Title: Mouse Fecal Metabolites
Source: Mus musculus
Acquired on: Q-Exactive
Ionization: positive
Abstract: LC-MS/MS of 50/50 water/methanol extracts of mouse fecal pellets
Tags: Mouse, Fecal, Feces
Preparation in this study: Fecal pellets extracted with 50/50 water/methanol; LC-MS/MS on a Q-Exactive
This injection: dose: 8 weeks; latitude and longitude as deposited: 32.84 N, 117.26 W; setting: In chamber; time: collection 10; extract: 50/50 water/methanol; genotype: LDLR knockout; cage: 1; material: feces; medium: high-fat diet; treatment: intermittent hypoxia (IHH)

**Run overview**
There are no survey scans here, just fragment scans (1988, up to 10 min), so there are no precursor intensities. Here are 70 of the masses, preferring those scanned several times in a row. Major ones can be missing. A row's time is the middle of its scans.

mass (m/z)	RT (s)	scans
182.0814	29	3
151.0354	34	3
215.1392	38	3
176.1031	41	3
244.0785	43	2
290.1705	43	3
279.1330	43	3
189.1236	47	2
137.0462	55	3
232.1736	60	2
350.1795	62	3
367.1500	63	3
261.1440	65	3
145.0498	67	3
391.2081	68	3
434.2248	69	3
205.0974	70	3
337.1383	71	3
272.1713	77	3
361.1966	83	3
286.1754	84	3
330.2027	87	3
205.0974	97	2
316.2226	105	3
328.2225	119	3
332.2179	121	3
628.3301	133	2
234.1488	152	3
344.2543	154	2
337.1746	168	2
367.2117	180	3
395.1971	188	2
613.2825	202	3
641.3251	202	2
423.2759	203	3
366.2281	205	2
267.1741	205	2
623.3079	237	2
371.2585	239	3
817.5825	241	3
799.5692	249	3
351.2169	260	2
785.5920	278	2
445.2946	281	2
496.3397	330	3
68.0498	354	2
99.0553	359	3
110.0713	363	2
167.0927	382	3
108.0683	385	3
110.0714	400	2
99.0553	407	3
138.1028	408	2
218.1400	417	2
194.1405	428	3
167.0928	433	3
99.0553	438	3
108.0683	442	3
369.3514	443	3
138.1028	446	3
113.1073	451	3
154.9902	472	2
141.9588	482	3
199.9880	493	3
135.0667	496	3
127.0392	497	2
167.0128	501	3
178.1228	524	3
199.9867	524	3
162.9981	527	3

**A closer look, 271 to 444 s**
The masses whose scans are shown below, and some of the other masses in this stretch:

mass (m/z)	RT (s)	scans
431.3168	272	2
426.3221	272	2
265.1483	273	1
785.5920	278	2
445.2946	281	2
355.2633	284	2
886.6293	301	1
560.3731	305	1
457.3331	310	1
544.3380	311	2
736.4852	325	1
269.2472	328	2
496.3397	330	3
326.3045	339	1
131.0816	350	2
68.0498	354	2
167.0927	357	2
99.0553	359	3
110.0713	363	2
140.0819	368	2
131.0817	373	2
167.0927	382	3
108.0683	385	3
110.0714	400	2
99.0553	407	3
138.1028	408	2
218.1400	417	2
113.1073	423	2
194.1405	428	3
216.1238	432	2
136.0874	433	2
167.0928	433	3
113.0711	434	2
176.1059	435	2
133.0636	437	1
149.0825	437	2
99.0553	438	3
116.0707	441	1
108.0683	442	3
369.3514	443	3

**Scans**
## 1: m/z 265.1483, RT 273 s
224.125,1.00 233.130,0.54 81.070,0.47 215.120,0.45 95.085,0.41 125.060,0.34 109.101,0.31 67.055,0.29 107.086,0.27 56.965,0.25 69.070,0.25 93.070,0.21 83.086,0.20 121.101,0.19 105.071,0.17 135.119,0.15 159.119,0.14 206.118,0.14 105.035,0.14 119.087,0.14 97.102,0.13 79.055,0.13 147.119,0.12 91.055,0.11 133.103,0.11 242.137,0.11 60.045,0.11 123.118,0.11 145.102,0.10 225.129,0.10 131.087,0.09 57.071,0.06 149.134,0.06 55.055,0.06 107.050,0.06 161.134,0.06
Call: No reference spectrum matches. No confident formula. Fragments with one fitting formula: 121.101 C9H13+, 119.087 C9H11+, 109.101 C8H13+, 107.086 C8H11+, 105.071 C8H9+, 97.102 C7H13+, 95.085 C7H11+, 93.070 C7H9+, 91.055 C7H7+, 83.086 C6H11+, 81.070 C6H9+, 79.055 C6H7+, 69.070 C5H9+, 67.055 C5H7+, 60.045 C2H6NO+, 57.071 C4H9+, 55.055 C4H7+.

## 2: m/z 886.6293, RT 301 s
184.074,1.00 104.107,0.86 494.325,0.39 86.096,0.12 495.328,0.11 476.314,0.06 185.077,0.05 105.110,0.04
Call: Fragments are those of a phosphatidylcholine. Mass fits PC 44:8, C52H88NO8P, as [M+H]+. Sum composition; the individual chains are not resolved.
Annotated peaks: 86.096 C5H12N+ | 104.107 C5H14NO+ | 184.074 C5H15NO4P+

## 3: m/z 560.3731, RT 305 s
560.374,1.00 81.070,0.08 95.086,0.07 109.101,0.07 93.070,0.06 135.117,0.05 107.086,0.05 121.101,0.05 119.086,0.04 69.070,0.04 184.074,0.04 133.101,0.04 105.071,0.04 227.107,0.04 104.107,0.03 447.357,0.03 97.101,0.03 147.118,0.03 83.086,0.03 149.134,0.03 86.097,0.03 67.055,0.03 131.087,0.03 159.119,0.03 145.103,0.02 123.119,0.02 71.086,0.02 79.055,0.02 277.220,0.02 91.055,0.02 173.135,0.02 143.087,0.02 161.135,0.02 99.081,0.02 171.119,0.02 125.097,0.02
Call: Level 3: LPC 21:3 | C29H54NO7P | [M+H]+.
Annotated peaks: 67.055 C5H7+ | 69.070 C5H9+ | 71.086 C5H11+ | 79.055 C6H7+ | 81.070 C6H9+ | 83.086 C6H11+ | 86.097 C5H12N+ | 91.055 C7H7+ | 93.070 C7H9+ | 95.086 C7H11+ | 97.101 C7H13+ | 99.081 C6H11O+ | 104.107 C5H14NO+ | 105.071 C8H9+ | 107.086 C8H11+ | 109.101 C8H13+ | 119.086 C9H11+ | 121.101 C9H13+ | 125.097 C8H13O+ | 133.101 C10H13+ | 135.117 C10H15+ | 184.074 C5H15NO4P+ | 227.107 C15H15O2+ | 560.374 C29H55NO7P+ (precursor)

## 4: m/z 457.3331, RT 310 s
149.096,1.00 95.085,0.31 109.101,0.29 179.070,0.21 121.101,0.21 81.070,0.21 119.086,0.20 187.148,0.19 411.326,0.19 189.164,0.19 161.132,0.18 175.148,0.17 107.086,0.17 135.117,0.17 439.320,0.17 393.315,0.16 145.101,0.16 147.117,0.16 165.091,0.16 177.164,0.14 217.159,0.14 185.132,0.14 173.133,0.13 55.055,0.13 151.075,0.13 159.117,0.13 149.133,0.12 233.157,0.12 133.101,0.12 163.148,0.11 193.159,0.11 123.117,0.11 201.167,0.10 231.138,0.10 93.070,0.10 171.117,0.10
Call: Level 3: related to the [M+H]+ ion of a known compound, CC(=CCCC(C)C1CCC2(C)C3=CCC4C(C)(C)C(=O)CCC4(C)C3CCC12C)C(=O)O, with +O -CH2 (+1.9793 Da). That gives C29H44O4 ([M+H]+). The link is tentative.
Annotated peaks: 55.055 C4H7+ | 81.070 C6H9+ | 93.070 C7H9+ | 95.085 C7H11+ | 107.086 C8H11+ | 109.101 C8H13+ | 119.086 C9H11+ | 121.101 C9H13+ | 123.117 C9H15+ | 133.101 C10H13+ | 135.117 C10H15+ | 145.101 C11H13+ | 147.117 C11H15+ | 149.096 C10H13O+ | 149.133 C11H17+ | 151.075 C9H11O2+ | 159.117 C12H15+ | 161.132 C12H17+ | 163.148 C12H19+ | 171.117 C13H15+ | 173.133 C13H17+ | 175.148 C13H19+ | 187.148 C14H19+ | 189.164 C14H21+ | 217.159 C15H21O+ | 439.320 C29H43O3+ (H2O lost)

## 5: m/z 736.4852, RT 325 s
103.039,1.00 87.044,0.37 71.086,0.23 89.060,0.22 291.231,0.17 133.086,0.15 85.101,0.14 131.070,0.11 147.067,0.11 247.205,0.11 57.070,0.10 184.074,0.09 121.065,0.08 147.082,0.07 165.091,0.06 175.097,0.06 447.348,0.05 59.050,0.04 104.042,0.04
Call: Likely formula C37H66O13 ([M+NH4]+, ion C37H70NO13+). Estimated probability 0.98. Class: Phenol ethers.
Annotated peaks: 57.070 C4H9+ | 59.050 C3H7O+ | 71.086 C5H11+ | 85.101 C6H13+ | 87.044 C4H7O2+ | 89.060 C4H9O2+ | 103.039 C4H7O3+ | 121.065 C8H9O+ | 131.070 C6H11O3+ | 133.086 C6H13O3+ | 165.091 C10H13O2+ | 175.097 C8H15O4+ | 247.205 C17H27O+ | 291.231 C19H31O2+
Structure candidates for C37H66O13 [M+NH4]+, most likely first: CCCCCCCCCc1ccc(OCCOCCOCCOCCOCCOCCOCCOCCOCCOCCOCC(=O)O)cc1 (0.45) | CCC(C)CCC(CC)c1ccc(OCCOCCOCCOCCOCCOCCOCCOCCOCCOCCOCC(=O)O)cc1 (0.07) | other (0.48)

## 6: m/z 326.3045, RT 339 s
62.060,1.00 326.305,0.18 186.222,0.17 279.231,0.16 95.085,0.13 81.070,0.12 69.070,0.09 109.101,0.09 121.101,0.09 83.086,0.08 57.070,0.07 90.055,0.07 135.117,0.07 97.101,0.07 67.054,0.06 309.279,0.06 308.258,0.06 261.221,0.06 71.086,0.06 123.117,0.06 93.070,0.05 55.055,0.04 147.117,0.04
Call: [M+H]+ of NAE 18:1, C20H39NO2 (rule-based lipid annotation). The chain is known only by its carbons and double bonds.
Annotated peaks: 55.055 C4H7+ | 57.070 C4H9+ | 62.060 C2H8NO+ | 67.054 C5H7+ | 69.070 C5H9+ | 71.086 C5H11+ | 81.070 C6H9+ | 83.086 C6H11+ | 90.055 C3H8NO2+ | 93.070 C7H9+ | 95.085 C7H11+ | 97.101 C7H13+ | 109.101 C8H13+ | 121.101 C9H13+ | 123.117 C9H15+ | 135.117 C10H15+ | 147.117 C11H15+ | 186.222 C12H28N+ (C8H12O2 lost) | 309.279 C20H37O2+ (NH3 lost) | 326.305 C20H40NO2+ (precursor)

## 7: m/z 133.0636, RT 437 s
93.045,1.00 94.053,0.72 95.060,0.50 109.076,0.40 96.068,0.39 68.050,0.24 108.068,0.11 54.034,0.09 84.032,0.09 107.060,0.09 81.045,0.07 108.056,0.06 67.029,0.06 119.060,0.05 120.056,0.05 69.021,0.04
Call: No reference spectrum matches. No confident formula. Fragments with one fitting formula: 93.045 C5H5N2+, 67.029 C3H3N2+.

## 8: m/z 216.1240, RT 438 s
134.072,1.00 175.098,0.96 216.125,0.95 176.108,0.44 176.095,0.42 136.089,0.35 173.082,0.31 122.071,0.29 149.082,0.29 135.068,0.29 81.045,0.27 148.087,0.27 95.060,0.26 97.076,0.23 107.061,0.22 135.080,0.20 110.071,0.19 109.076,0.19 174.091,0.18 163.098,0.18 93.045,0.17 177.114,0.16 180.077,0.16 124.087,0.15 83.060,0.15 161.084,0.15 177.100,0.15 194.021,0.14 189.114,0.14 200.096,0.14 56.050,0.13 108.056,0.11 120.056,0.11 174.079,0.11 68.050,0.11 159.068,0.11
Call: Ion formula probably C11H14N5+. The call may need more than this one scan. Estimated probability 0.69.
Annotated peaks: 56.050 C3H6N+ (C8H8N4 lost) | 68.050 C4H6N+ (C7H8N4 lost) | 81.045 C4H5N2+ (C7H9N3 lost) | 83.060 C4H7N2+ (C7H7N3 lost) | 93.045 C5H5N2+ (C6H9N3 lost) | 95.060 C5H7N2+ (C6H7N3 lost) | 97.076 C5H9N2+ (C6H5N3 lost) | 107.061 C6H7N2+ (C5H7N3 lost) | 108.056 C5H6N3+ (C6H8N2 lost) | 109.076 C6H9N2+ (C5H5N3 lost) | 110.071 C5H8N3+ (C6H6N2 lost) | 120.056 C6H6N3+ (C5H8N2 lost) | 122.071 C6H8N3+ (C5H6N2 lost) | 124.087 C6H10N3+ (C5H4N2 lost) | 134.072 C7H8N3+ (C4H6N2 lost) | 148.087 C8H10N3+ (C3H4N2 lost) | 149.082 C7H9N4+ (C4H5N lost) | 163.098 C8H11N4+ (C3H3N lost) | 173.082 C9H9N4+ (C2H5N lost) | 174.091 C9H10N4+• | 175.098 C9H11N4+ (C2H3N lost) | 189.114 C10H13N4+ (HCN lost) | 216.125 C11H14N5+ (precursor)

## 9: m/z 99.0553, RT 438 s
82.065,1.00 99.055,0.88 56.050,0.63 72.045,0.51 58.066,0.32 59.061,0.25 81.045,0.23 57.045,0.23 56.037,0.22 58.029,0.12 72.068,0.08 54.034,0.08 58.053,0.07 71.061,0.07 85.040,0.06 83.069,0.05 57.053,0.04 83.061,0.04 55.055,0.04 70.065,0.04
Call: Likely formula C4H6N2O ([M+H]+, ion C4H7N2O+). Estimated probability 0.90.
Annotated peaks: 54.034 C3H4N+ (CH3NO lost) | 56.050 C3H6N+ (HNCO lost) | 57.045 C2H5N2+ (C2H2O lost) | 58.029 C2H4NO+ (C2H3N lost) | 71.061 C3H7N2+ (CO lost) | 72.045 C3H6NO+ (HCN lost) | 81.045 C4H5N2+ (H2O lost) | 85.040 C3H5N2O+ (CH2 lost) | 99.055 C4H7N2O+ (precursor)

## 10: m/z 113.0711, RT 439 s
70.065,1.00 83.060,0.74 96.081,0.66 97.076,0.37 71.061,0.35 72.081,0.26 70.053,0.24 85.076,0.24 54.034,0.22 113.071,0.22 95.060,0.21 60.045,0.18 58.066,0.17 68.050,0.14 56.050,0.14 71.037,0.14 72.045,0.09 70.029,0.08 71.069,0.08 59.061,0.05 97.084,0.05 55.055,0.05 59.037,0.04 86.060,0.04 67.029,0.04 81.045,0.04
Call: Likely formula C5H8N2O ([M+H]+, ion C5H9N2O+). Estimated probability 0.77.
Annotated peaks: 54.034 C3H4N+ (C2H5NO lost) | 55.055 C4H7+ (CH2N2O lost) | 56.050 C3H6N+ (C2H3NO lost) | 58.066 C3H8N+ (C2HNO lost) | 59.061 C2H7N2+ (C3H2O lost) | 60.045 C2H6NO+ (C3H3N lost) | 67.029 C3H3N2+ (C2H6O lost) | 68.050 C4H6N+ (CH3NO lost) | 70.029 C3H4NO+ (C2H5N lost) | 70.065 C4H8N+ (HNCO lost) | 71.061 C3H7N2+ (C2H2O lost) | 72.045 C3H6NO+ (C2H3N lost) | 81.045 C4H5N2+ (CH4O lost) | 83.060 C4H7N2+ (CH2O lost) | 85.076 C4H9N2+ (CO lost) | 86.060 C4H8NO+ (HCN lost) | 95.060 C5H7N2+ (H2O lost) | 113.071 C5H9N2O+ (precursor)

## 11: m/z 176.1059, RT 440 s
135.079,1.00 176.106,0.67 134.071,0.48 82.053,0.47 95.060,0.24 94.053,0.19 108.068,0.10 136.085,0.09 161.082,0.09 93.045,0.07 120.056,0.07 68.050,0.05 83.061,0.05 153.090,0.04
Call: Ion formula probably C11H14NO+. The call may need more than this one scan. Estimated probability 0.50.
Annotated peaks: 68.050 C4H6N+ (C7H8O lost) | 134.071 C9H10O+• | 135.079 C9H11O+ (C2H3N lost) | 176.106 C11H14NO+ (precursor)

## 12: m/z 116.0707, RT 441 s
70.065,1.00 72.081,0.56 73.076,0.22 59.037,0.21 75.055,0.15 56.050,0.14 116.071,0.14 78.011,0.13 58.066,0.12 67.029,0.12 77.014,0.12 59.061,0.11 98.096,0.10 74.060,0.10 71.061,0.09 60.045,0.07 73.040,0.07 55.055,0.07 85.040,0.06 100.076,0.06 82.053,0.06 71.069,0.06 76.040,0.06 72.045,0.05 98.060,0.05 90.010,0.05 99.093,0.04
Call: [M+H]+ of C5H9NO2, probably Proline, O=C(O)C1CCCN1. Estimated probability 0.71.
Annotated peaks: 55.055 C4H7+ (CH3NO2 lost) | 56.050 C3H6N+ (C2H4O2 lost) | 58.066 C3H8N+ (C2H2O2 lost) | 60.045 C2H6NO+ (C3H4O lost) | 70.065 C4H8N+ pyrrolinium (proline/pyrrolidine immonium) | 72.045 C3H6NO+ (C2H4O lost) | 72.081 C4H10N+ (CO2 lost) | 74.060 C3H8NO+ (C2H2O lost) | 76.040 C2H6NO2+ (C3H4 lost) | 98.060 C5H8NO+ (H2O lost) | 116.071 C5H10NO2+ (precursor)
Structure candidates for C5H9NO2 [M+H]+, most likely first: Proline, O=C(O)C1CCCN1 (0.71) | 2-(prop-1-enylamino)acetic acid, CC=CNCC(=O)O (0.05) | other (0.24)

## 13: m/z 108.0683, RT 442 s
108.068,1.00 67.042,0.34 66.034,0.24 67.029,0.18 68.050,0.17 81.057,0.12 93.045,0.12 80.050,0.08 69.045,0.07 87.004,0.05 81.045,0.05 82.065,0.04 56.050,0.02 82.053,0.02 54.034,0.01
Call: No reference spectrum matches. No confident formula. Mass differences fit HCN to 81.057. Fragments with one fitting formula: 93.045 C5H5N2+, 81.045 C4H5N2+, 80.050 C5H6N+, 69.045 C3H5N2+, 68.050 C4H6N+, 67.029 C3H3N2+, 66.034 C4H4N+.

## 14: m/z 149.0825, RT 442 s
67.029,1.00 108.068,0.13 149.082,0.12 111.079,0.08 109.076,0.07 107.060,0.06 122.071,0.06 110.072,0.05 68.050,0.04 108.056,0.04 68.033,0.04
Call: Likely formula C7H8N4 ([M+H]+, ion C7H9N4+). Estimated probability 0.80.
Annotated peaks: 67.029 C3H3N2+ (C4H6N2 lost) | 68.050 C4H6N+ (C3H3N3 lost) | 107.060 C6H7N2+ (CH2N2 lost) | 108.056 C5H6N3+ (C2H3N lost) | 108.068 C6H8N2+• | 109.076 C6H9N2+ (CN2 lost) | 110.072 C5H8N3+ (C2HN lost) | 122.071 C6H8N3+ (HCN lost) | 149.082 C7H9N4+ (precursor)
Structure candidates for C7H8N4 [M+H]+, most likely first: (2,6-dimethylpyrimidin-4-yl)cyanamide, Cc1cc(NC#N)nc(C)n1 (0.40) | (4,6-Dimethylpyrimidin-2-yl)cyanamide, Cc1cc(C)nc(NC#N)n1 (0.14) | 5,7-dimethyl-[1,2,4]triazolo[1,5-a]pyrimidine, Cc1cc(C)n2ncnc2n1 (0.10) | other (0.36)

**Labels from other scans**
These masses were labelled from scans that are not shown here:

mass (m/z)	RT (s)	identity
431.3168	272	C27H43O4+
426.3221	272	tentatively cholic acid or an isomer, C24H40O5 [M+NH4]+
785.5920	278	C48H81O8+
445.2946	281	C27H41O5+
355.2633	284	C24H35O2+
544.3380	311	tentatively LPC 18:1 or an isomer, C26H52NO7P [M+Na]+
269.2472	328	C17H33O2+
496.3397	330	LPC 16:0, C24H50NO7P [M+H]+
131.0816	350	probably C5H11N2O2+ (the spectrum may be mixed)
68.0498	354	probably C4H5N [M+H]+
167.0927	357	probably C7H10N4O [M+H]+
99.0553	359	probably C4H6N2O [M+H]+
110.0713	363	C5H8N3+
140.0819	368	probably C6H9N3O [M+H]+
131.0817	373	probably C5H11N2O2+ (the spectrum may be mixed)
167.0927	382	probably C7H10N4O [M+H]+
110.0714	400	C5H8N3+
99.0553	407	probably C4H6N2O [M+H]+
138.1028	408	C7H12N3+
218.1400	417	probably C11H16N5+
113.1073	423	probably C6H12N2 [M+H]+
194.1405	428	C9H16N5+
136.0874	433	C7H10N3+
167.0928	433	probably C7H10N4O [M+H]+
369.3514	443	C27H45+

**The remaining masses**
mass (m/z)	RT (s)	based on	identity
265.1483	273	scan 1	not assigned
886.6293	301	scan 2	PC 44:8, C52H88NO8P [M+H]+
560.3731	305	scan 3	LPC 21:3, C29H54NO7P [M+H]+
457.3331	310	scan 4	probably C29H44O4 [M+H]+
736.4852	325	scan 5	probably C37H66O13 [M+NH4]+
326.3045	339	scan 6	NAE 18:1, C20H39NO2 [M+H]+
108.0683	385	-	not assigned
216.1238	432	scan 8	tentatively C11H14N5+
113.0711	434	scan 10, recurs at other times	probably C5H8N2O [M+H]+ (perhaps background, or a peak's tail)
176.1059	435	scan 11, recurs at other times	tentatively C11H14NO+ (perhaps background, or a peak's tail)
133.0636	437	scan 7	not assigned
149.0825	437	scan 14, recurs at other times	probably C7H8N4 [M+H]+ (perhaps background, or a peak's tail)
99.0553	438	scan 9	probably C4H6N2O [M+H]+
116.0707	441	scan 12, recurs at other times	likely Proline, C5H9NO2 [M+H]+ (perhaps background, or a peak's tail)
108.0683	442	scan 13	not assigned